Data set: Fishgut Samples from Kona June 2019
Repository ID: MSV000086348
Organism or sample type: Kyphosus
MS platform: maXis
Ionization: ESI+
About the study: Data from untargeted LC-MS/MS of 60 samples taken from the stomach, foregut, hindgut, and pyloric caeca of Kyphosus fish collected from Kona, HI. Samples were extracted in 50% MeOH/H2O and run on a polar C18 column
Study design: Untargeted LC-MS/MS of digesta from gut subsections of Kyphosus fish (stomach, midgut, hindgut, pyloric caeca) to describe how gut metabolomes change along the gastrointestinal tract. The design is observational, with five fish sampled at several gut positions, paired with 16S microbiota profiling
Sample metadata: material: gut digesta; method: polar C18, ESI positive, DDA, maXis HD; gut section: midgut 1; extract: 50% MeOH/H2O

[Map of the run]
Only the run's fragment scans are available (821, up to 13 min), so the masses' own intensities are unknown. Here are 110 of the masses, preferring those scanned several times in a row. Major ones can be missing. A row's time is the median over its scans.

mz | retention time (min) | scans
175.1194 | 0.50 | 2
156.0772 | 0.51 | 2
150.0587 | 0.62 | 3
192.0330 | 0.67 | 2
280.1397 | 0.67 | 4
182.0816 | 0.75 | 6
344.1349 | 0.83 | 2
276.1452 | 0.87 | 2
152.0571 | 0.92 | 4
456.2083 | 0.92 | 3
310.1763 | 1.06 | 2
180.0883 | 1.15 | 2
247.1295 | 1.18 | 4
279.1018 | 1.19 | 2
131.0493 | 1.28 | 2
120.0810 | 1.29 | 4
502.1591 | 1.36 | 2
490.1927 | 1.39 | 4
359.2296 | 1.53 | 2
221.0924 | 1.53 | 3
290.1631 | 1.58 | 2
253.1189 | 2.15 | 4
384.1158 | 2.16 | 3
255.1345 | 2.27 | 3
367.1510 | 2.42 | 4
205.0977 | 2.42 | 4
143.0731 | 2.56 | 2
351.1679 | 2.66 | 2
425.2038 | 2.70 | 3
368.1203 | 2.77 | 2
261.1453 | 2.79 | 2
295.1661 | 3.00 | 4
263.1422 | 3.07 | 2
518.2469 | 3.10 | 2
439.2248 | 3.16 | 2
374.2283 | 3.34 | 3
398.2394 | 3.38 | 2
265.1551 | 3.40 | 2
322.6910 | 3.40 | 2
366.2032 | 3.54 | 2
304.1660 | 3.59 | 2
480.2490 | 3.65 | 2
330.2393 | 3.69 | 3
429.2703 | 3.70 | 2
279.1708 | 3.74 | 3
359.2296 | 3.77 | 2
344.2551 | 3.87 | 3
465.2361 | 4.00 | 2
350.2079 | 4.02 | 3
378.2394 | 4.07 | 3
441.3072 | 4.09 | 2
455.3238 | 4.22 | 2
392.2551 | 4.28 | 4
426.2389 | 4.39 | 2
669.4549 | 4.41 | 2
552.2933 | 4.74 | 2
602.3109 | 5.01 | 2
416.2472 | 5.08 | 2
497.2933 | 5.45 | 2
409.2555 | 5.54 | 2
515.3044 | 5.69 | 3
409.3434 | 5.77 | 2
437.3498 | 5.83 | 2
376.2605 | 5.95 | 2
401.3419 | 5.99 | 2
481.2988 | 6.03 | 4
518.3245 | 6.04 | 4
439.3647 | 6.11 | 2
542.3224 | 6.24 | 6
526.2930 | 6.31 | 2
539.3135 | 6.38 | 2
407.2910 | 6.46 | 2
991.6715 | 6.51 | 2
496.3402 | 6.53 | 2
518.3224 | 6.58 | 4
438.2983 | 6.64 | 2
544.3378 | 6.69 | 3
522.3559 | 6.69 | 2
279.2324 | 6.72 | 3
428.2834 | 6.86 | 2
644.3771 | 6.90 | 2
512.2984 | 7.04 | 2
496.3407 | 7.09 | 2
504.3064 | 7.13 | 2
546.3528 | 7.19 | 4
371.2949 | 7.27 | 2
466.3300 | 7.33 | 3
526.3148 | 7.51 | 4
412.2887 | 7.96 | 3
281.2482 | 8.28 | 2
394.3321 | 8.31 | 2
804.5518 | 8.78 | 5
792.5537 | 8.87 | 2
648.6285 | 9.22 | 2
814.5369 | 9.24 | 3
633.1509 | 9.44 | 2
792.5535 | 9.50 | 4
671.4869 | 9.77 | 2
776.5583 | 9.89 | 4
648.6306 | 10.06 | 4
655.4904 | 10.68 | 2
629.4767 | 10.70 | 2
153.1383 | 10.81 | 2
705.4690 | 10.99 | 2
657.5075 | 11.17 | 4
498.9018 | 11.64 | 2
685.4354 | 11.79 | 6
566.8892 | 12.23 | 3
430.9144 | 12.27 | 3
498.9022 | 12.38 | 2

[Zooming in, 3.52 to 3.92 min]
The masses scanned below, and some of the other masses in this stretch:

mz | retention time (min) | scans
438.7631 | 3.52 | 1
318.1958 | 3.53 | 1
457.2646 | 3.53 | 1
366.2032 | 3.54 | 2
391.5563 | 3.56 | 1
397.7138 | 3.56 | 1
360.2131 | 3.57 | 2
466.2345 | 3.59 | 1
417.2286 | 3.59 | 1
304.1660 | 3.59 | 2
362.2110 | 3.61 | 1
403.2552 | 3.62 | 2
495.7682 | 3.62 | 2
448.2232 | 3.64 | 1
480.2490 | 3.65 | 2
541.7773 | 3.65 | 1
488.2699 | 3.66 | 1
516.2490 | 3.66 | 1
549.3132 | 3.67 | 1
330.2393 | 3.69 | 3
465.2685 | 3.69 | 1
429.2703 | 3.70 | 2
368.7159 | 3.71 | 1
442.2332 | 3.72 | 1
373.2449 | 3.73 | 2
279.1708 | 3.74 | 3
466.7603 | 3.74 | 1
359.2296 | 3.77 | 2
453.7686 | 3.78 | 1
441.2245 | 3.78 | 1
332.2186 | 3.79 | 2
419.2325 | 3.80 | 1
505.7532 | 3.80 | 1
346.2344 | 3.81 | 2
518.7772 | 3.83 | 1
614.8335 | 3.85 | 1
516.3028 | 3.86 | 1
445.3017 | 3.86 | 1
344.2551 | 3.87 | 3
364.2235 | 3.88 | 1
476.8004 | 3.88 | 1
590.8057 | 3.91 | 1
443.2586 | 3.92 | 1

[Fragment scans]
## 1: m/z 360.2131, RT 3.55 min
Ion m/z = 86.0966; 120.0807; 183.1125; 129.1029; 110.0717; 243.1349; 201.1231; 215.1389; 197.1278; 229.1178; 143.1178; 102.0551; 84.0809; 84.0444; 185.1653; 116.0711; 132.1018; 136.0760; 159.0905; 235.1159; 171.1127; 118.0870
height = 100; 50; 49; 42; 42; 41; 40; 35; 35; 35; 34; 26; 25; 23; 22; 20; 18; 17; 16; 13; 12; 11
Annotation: Likely formula C16H29N3O6 ([M+H]+, ion C16H30N3O6+).
Peaks: 243.1349 C11H19N2O4+; 229.1178 C10H17N2O4+; 215.1389 C10H19N2O3+; 201.1231 C9H17N2O3+; 197.1278 C10H17N2O2+; 185.1653 C10H21N2O+; 183.1125 C9H15N2O2+; 171.1127 C8H15N2O2+; 143.1178 C7H15N2O+; 136.0760 C8H10NO+; 132.1018 C6H14NO2+; 118.0870 C5H12NO2+; 116.0711 C5H10NO2+; 110.0717 C5H8N3+; 102.0551 C4H8NO2+; 86.0966 C5H12N+; 84.0809 C5H10N+; 84.0444 C4H6NO+
Chance of each structure for C16H29N3O6 [M+H]+: Ile-Glu-Val, CCC(C)C(N)C(=O)NC(CCC(=O)O)C(=O)NC(C(=O)O)C(C)C (0.15); Leu-Glu-Val, CC(C)CC(N)C(=O)NC(CCC(=O)O)C(=O)NC(C(=O)O)C(C)C (0.13); Val-Glu-Ile, CCC(C)C(NC(=O)C(CCC(=O)O)NC(=O)C(N)C(C)C)C(=O)O (0.08); Glu-Ile-Val, CCC(C)C(NC(=O)C(N)CCC(=O)O)C(=O)NC(C(=O)O)C(C)C (0.07); none of these (0.57)

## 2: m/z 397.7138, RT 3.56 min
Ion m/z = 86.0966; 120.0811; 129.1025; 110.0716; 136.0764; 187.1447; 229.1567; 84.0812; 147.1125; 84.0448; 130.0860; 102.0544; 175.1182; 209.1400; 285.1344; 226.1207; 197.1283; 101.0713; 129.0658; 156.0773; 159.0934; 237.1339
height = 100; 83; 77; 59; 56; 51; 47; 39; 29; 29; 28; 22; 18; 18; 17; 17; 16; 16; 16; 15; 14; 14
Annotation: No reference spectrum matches. No confident formula. Small ions: 147.1125 C6H15N2O2+, 136.0764 C8H10NO+, 129.0658 C5H9N2O2+, 102.0544 C4H8NO2+, 101.0713 C4H9N2O+, 86.0966 C5H12N+, 84.0812 C5H10N+, 84.0448 C4H6NO+.

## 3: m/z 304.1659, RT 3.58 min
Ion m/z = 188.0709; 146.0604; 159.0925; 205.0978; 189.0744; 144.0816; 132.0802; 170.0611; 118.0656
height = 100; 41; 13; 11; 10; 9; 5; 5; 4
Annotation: Tentatively Val-trp, CC(C)C(N)C(=O)NC(Cc1c[nH]c2ccccc12)C(=O)O or a related isomer (C16H21N3O3, [M+H]+). Class: Carboxylic acids and derivatives.
Peaks: 205.0978 C11H13N2O2+ (loss of C5H9NO); 188.0709 C11H10NO2+; 170.0611 C11H8NO+; 159.0925 C10H11N2+; 146.0604 C9H8NO+; 144.0816 C10H10N+; 132.0802 C9H10N+; 118.0656 C8H8N+

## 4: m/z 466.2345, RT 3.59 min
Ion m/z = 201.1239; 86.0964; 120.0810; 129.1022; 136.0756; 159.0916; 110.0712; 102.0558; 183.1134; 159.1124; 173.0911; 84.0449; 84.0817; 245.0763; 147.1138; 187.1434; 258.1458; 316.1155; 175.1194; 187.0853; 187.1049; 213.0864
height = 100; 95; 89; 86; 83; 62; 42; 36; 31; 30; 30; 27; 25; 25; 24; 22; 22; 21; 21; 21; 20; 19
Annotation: Ion formula probably C26H32N3O5+.
Peaks: 258.1458 C11H20N3O4+; 213.0864 C9H13N2O4+; 201.1239 C9H17N2O3+; 187.1434 C9H19N2O2+; 183.1134 C9H15N2O2+; 159.1124 C7H15N2O2+; 159.0916 C10H11N2+; 147.1138 C6H15N2O2+; 136.0756 C8H10NO+; 110.0712 C5H8N3+; 102.0558 C4H8NO2+; 86.0964 C5H12N+; 84.0817 C5H10N+; 84.0449 C4H6NO+
Chance of each structure for C26H31N3O5 [M+H]+: COC(=O)C(Cc1ccccc1)NC(=O)C(Cc1c[nH]c2ccccc12)NC(=O)OC(C)(C)C (0.15); none of these (0.85)

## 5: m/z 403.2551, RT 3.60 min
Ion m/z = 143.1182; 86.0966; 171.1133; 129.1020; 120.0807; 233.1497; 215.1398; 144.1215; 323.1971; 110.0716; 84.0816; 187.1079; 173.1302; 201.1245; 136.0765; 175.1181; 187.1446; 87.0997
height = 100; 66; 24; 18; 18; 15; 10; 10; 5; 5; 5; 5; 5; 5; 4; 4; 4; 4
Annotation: Likely formula C18H34N4O6 ([M+H]+, ion C18H35N4O6+).
Peaks: 323.1971 C17H27N2O4+; 233.1497 C10H21N2O4+; 215.1398 C10H19N2O3+; 201.1245 C9H17N2O3+; 187.1446 C9H19N2O2+; 187.1079 C8H15N2O3+; 171.1133 C8H15N2O2+; 143.1182 C7H15N2O+; 136.0765 C8H10NO+; 110.0716 C5H8N3+; 86.0966 C5H12N+; 84.0816 C5H10N+

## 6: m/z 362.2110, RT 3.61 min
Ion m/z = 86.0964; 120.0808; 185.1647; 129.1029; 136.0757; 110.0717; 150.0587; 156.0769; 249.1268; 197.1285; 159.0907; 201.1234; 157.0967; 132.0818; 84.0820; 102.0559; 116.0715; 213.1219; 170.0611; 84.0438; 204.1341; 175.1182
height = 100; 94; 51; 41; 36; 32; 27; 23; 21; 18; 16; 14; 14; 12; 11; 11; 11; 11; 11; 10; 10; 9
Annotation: Likely formula C16H31N3O4S ([M+H]+, ion C16H32N3O4S+).
Peaks: 249.1268 C10H21N2O3S+; 204.1341 C8H18N3O3+; 201.1234 C9H17N2O3+; 197.1285 C10H17N2O2+; 185.1647 C10H21N2O+; 170.0611 C11H8NO+; 157.0967 C7H13N2O2+; 156.0769 C6H10N3O2+; 150.0587 C5H12NO2S+; 136.0757 C8H10NO+; 132.0818 C9H10N+; 116.0715 C5H10NO2+; 110.0717 C5H8N3+; 102.0559 C4H8NO2+; 86.0964 C5H12N+; 84.0438 C4H6NO+

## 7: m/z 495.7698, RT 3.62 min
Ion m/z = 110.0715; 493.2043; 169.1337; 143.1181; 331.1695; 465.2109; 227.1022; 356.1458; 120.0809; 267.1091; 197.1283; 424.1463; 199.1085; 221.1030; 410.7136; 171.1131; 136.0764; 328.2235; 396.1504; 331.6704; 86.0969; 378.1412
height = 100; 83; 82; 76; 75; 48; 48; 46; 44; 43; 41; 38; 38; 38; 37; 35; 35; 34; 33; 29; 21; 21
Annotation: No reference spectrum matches. No confident formula. Small ions: 136.0764 C8H10NO+, 86.0969 C5H12N+.

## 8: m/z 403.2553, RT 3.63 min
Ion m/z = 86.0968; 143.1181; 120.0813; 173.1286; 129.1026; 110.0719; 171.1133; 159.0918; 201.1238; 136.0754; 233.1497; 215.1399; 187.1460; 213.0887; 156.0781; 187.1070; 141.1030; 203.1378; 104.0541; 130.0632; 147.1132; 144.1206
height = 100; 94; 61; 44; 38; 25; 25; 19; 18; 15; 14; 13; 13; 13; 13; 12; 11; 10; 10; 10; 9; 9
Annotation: Likely formula C18H34N4O6 ([M+H]+, ion C18H35N4O6+).
Peaks: 233.1497 C10H21N2O4+; 215.1399 C10H19N2O3+; 213.0887 C12H11N3O+•; 201.1238 C9H17N2O3+; 187.1070 C8H15N2O3+; 173.1286 C8H17N2O2+; 171.1133 C8H15N2O2+; 159.0918 C10H11N2+; 147.1132 C6H15N2O2+; 143.1181 C7H15N2O+; 141.1030 C7H13N2O+; 136.0754 C8H10NO+; 110.0719 C5H8N3+; 86.0968 C5H12N+

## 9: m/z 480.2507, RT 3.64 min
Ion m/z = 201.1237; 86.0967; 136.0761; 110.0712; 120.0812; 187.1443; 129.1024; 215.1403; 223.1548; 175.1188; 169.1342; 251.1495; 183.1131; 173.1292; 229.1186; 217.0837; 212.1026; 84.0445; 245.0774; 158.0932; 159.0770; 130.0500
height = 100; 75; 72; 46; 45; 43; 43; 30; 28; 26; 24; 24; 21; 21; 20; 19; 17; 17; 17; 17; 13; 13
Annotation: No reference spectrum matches. No confident formula. Small ions: 169.1342 C9H17N2O+, 136.0761 C8H10NO+, 130.0500 C5H8NO3+, 110.0712 C5H8N3+, 86.0967 C5H12N+, 84.0445 C4H6NO+.

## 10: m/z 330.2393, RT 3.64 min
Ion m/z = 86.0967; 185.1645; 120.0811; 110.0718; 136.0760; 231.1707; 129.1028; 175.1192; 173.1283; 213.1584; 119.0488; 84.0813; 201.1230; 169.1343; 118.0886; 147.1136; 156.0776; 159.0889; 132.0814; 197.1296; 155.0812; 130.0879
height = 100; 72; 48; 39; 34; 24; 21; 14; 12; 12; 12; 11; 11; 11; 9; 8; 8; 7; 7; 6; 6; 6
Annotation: Likely formula C16H31N3O4 ([M+H]+, ion C16H32N3O4+).
Peaks: 231.1707 C11H23N2O3+ (loss of C5H9NO); 201.1230 C9H17N2O3+; 197.1296 C10H17N2O2+; 185.1645 C10H21N2O+; 173.1283 C8H17N2O2+; 169.1343 C9H17N2O+; 156.0776 C6H10N3O2+; 155.0812 C7H11N2O2+; 147.1136 C6H15N2O2+; 136.0760 C8H10NO+; 132.0814 C9H10N+; 119.0488 C8H7O+; 110.0718 C5H8N3+; 86.0967 C5H12N+; 84.0813 C5H10N+

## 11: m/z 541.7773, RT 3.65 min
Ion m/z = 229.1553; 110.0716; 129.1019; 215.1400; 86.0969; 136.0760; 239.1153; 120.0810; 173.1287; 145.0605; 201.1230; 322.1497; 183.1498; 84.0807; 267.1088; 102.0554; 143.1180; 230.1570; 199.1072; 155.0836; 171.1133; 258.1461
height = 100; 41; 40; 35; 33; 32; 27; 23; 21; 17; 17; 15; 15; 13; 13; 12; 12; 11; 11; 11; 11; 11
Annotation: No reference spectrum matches. No confident formula. Small ions: 145.0605 C5H9N2O3+, 136.0760 C8H10NO+, 102.0554 C4H8NO2+, 86.0969 C5H12N+, 84.0807 C5H10N+.

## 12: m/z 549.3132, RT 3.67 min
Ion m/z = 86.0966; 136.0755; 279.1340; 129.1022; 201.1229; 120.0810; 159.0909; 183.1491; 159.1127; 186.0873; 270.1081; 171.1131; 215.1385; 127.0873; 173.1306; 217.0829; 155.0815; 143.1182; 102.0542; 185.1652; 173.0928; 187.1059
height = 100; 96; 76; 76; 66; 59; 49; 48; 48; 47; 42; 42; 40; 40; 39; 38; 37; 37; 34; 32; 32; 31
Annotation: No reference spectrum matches. No confident formula. Small ions: 143.1182 C7H15N2O+, 127.0873 C6H11N2O+, 102.0542 C4H8NO2+, 86.0966 C5H12N+.

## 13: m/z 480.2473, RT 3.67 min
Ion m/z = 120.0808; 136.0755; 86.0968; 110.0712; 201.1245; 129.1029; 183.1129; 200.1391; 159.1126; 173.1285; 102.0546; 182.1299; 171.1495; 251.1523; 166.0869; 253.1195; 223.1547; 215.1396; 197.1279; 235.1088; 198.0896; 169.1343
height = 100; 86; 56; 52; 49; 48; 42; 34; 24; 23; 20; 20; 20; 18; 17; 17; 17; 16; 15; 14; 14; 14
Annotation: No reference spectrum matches. No confident formula. Small ions: 169.1343 C9H17N2O+, 110.0712 C5H8N3+, 102.0546 C4H8NO2+, 86.0968 C5H12N+.

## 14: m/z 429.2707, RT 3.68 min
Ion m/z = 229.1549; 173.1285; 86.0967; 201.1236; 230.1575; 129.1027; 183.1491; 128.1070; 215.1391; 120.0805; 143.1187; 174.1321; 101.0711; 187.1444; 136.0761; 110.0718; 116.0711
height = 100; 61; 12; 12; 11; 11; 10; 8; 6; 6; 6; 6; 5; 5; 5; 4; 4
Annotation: Likely formula C20H36N4O6 ([M+H]+, ion C20H37N4O6+).
Peaks: 229.1549 C11H21N2O3+; 215.1391 C10H19N2O3+; 201.1236 C9H17N2O3+; 187.1444 C9H19N2O2+; 183.1491 C10H19N2O+; 173.1285 C8H17N2O2+; 143.1187 C7H15N2O+; 136.0761 C8H10NO+; 128.1070 C7H14NO+; 116.0711 C5H10NO2+; 110.0718 C5H8N3+; 101.0711 C4H9N2O+; 86.0967 C5H12N+
Chance of each structure for C20H36N4O6 [M+H]+: CCC(C)C(NC(=O)C1CCCN1C(=O)C(NC(=O)C(N)C(C)O)C(C)C)C(=O)O (in silico) (0.07); CC(C)CC(NC(=O)C1CCCN1C(=O)C(NC(=O)C(N)C(C)O)C(C)C)C(=O)O (in silico) (0.06); none of these (0.87)

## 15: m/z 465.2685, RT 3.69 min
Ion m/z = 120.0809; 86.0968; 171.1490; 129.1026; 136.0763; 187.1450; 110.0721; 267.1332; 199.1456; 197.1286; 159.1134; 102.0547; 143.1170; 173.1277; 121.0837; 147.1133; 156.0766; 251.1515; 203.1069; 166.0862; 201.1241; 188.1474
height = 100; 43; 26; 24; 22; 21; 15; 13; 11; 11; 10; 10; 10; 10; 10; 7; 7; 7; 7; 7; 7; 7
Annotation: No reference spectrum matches. No confident formula. Small ions: 156.0766 C6H10N3O2+, 136.0763 C8H10NO+, 102.0547 C4H8NO2+, 86.0968 C5H12N+.

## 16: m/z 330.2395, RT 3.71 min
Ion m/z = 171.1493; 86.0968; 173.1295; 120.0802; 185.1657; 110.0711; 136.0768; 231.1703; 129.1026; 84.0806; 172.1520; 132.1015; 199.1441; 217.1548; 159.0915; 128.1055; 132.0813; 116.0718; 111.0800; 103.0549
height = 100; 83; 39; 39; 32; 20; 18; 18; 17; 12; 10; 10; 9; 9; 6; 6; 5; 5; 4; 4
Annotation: Likely formula C16H31N3O4 ([M+H]+, ion C16H32N3O4+).
Peaks: 231.1703 C11H23N2O3+ (loss of C5H9NO); 217.1548 C10H21N2O3+; 199.1441 C10H19N2O2+; 185.1657 C10H21N2O+; 173.1295 C8H17N2O2+; 171.1493 C9H19N2O+; 159.0915 C10H11N2+; 136.0768 C8H10NO+; 132.1015 C6H14NO2+; 132.0813 C9H10N+; 116.0718 C5H10NO2+; 111.0800 C7H11O+; 110.0711 C5H8N3+; 103.0549 C8H7+; 86.0968 C5H12N+; 84.0806 C5H10N+

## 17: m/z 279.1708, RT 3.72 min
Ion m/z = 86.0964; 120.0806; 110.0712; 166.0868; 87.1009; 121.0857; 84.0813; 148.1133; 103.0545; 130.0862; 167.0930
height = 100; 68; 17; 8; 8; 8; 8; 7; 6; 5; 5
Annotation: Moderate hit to H-Leu-Phe-OH, CC(C)CC(N)C(=O)NC(Cc1ccccc1)C(=O)O; C15H22N2O3 as [M+H]+. The formula is firmer than the structure.
Peaks: 166.0868 C9H12NO2+; 130.0862 C6H12NO2+; 86.0964 C5H12N+; 84.0813 C5H10N+

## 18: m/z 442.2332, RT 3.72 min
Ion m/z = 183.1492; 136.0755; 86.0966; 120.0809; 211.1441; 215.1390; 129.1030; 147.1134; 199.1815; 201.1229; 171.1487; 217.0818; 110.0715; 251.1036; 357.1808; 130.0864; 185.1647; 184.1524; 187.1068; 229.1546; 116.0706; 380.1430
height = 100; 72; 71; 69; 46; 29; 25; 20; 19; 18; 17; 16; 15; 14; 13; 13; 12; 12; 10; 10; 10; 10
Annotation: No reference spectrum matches. Formula candidates: C24H32N3O5+, score 0.11. Small ions: 116.0706 C5H10NO2+, 86.0966 C5H12N+.

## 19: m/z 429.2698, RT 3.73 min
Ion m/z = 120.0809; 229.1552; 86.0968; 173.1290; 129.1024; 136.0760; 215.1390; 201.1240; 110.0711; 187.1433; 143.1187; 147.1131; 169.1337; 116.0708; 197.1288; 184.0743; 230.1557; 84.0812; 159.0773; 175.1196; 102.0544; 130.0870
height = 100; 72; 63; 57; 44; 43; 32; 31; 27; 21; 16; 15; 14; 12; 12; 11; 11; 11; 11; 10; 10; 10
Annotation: Likely formula C20H36N4O6 ([M+H]+, ion C20H37N4O6+).
Peaks: 229.1552 C11H21N2O3+; 215.1390 C10H19N2O3+; 201.1240 C9H17N2O3+; 197.1288 C10H17N2O2+; 187.1433 C9H19N2O2+; 175.1196 C6H15N4O2+; 173.1290 C8H17N2O2+; 169.1337 C9H17N2O+; 159.0773 C6H11N2O3+; 147.1131 C6H15N2O2+; 143.1187 C7H15N2O+; 136.0760 C8H10NO+; 130.0870 C6H12NO2+; 116.0708 C5H10NO2+; 110.0711 C5H8N3+; 102.0544 C4H8NO2+; 86.0968 C5H12N+; 84.0812 C5H10N+

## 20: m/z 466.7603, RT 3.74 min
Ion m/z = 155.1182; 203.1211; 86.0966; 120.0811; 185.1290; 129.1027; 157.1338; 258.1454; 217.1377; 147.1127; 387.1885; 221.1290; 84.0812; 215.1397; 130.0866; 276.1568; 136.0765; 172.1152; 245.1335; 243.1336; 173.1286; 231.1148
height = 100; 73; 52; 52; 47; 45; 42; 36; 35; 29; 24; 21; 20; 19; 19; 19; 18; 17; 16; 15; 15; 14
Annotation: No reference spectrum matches. No confident formula. Small ions: 155.1182 C8H15N2O+, 147.1127 C6H15N2O2+, 136.0765 C8H10NO+, 130.0866 C6H12NO2+, 86.0966 C5H12N+, 84.0812 C5H10N+.

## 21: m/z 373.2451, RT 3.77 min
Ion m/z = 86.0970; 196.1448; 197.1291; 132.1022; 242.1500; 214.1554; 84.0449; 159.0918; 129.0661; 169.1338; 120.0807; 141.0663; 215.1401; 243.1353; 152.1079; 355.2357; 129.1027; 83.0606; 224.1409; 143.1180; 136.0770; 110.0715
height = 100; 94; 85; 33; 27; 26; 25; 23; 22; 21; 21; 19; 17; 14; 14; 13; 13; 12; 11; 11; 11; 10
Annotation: Likely formula C17H32N4O5 ([M+H]+, ion C17H33N4O5+).
Peaks: 355.2357 C17H31N4O4+ (loss of H2O); 243.1353 C11H19N2O4+; 242.1500 C11H20N3O3+; 215.1401 C10H19N2O3+; 214.1554 C10H20N3O2+; 197.1291 C10H17N2O2+; 196.1448 C10H18N3O+; 169.1338 C9H17N2O+; 159.0918 C10H11N2+; 152.1079 C9H14NO+; 143.1180 C7H15N2O+; 141.0663 C6H9N2O2+; 132.1022 C6H14NO2+; 129.0661 C5H9N2O2+; 110.0715 C5H8N3+; 86.0970 C5H12N+; 84.0449 C4H6NO+; 83.0606 C4H7N2+
Chance of each structure for C17H32N4O5 [M+H]+: Gln-Ile-Leu, CCC(C)C(NC(=O)C(N)CCC(N)=O)C(=O)NC(CC(C)C)C(=O)O (0.13); Gln-Leu-Leu, CC(C)CC(NC(=O)C(CC(C)C)NC(=O)C(N)CCC(N)=O)C(=O)O (0.12); Gln-Leu-Ile, CCC(C)C(NC(=O)C(CC(C)C)NC(=O)C(N)CCC(N)=O)C(=O)O (0.08); Gln-Ile-Ile, CCC(C)C(NC(=O)C(NC(=O)C(N)CCC(N)=O)C(C)CC)C(=O)O (0.06); none of these (0.61)

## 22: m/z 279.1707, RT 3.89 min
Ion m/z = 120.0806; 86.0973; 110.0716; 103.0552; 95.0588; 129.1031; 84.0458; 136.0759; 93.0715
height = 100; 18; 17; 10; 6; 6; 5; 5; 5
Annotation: Tentatively 2-[[(2S)-2-amino-3-phenylpropanoyl]amino]hexanoic acid, CCCCC(NC(=O)C(N)Cc1ccccc1)C(=O)O or a related isomer (C15H22N2O3, [M+H]+). Class: Carboxylic acids and derivatives.
Peaks: 136.0759 C8H10NO+; 103.0552 C8H7+; 86.0973 C5H12N+

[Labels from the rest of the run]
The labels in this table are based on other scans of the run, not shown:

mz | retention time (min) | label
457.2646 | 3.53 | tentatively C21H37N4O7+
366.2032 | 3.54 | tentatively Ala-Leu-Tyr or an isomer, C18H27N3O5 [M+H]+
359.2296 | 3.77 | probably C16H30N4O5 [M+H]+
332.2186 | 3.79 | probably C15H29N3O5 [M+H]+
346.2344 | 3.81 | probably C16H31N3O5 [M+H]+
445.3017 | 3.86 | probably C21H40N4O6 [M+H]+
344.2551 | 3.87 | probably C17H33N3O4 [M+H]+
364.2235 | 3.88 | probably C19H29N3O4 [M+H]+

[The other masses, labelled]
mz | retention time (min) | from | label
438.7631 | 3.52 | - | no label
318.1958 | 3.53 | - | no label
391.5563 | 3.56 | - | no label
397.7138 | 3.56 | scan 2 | no label
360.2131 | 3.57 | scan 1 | probably C16H29N3O6 [M+H]+
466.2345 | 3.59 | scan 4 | tentatively C26H32N3O5+
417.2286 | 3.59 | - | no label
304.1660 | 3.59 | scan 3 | tentatively Val-trp or an isomer, C16H21N3O3 [M+H]+
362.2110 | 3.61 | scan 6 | probably C16H31N3O4S [M+H]+
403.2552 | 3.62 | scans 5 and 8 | probably C18H34N4O6 [M+H]+
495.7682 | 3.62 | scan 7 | no label
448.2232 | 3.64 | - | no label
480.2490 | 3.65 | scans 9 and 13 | no label
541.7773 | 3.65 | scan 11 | no label
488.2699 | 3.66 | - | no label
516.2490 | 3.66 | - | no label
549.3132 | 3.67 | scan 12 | no label
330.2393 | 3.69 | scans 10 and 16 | probably C16H31N3O4 [M+H]+
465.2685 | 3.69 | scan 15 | no label
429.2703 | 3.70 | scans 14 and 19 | probably C20H36N4O6 [M+H]+
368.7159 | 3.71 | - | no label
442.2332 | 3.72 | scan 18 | no label
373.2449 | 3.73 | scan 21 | probably C17H32N4O5 [M+H]+
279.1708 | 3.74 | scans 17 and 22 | tentatively H-Leu-Phe-OH or an isomer, C15H22N2O3 [M+H]+
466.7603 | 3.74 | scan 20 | no label
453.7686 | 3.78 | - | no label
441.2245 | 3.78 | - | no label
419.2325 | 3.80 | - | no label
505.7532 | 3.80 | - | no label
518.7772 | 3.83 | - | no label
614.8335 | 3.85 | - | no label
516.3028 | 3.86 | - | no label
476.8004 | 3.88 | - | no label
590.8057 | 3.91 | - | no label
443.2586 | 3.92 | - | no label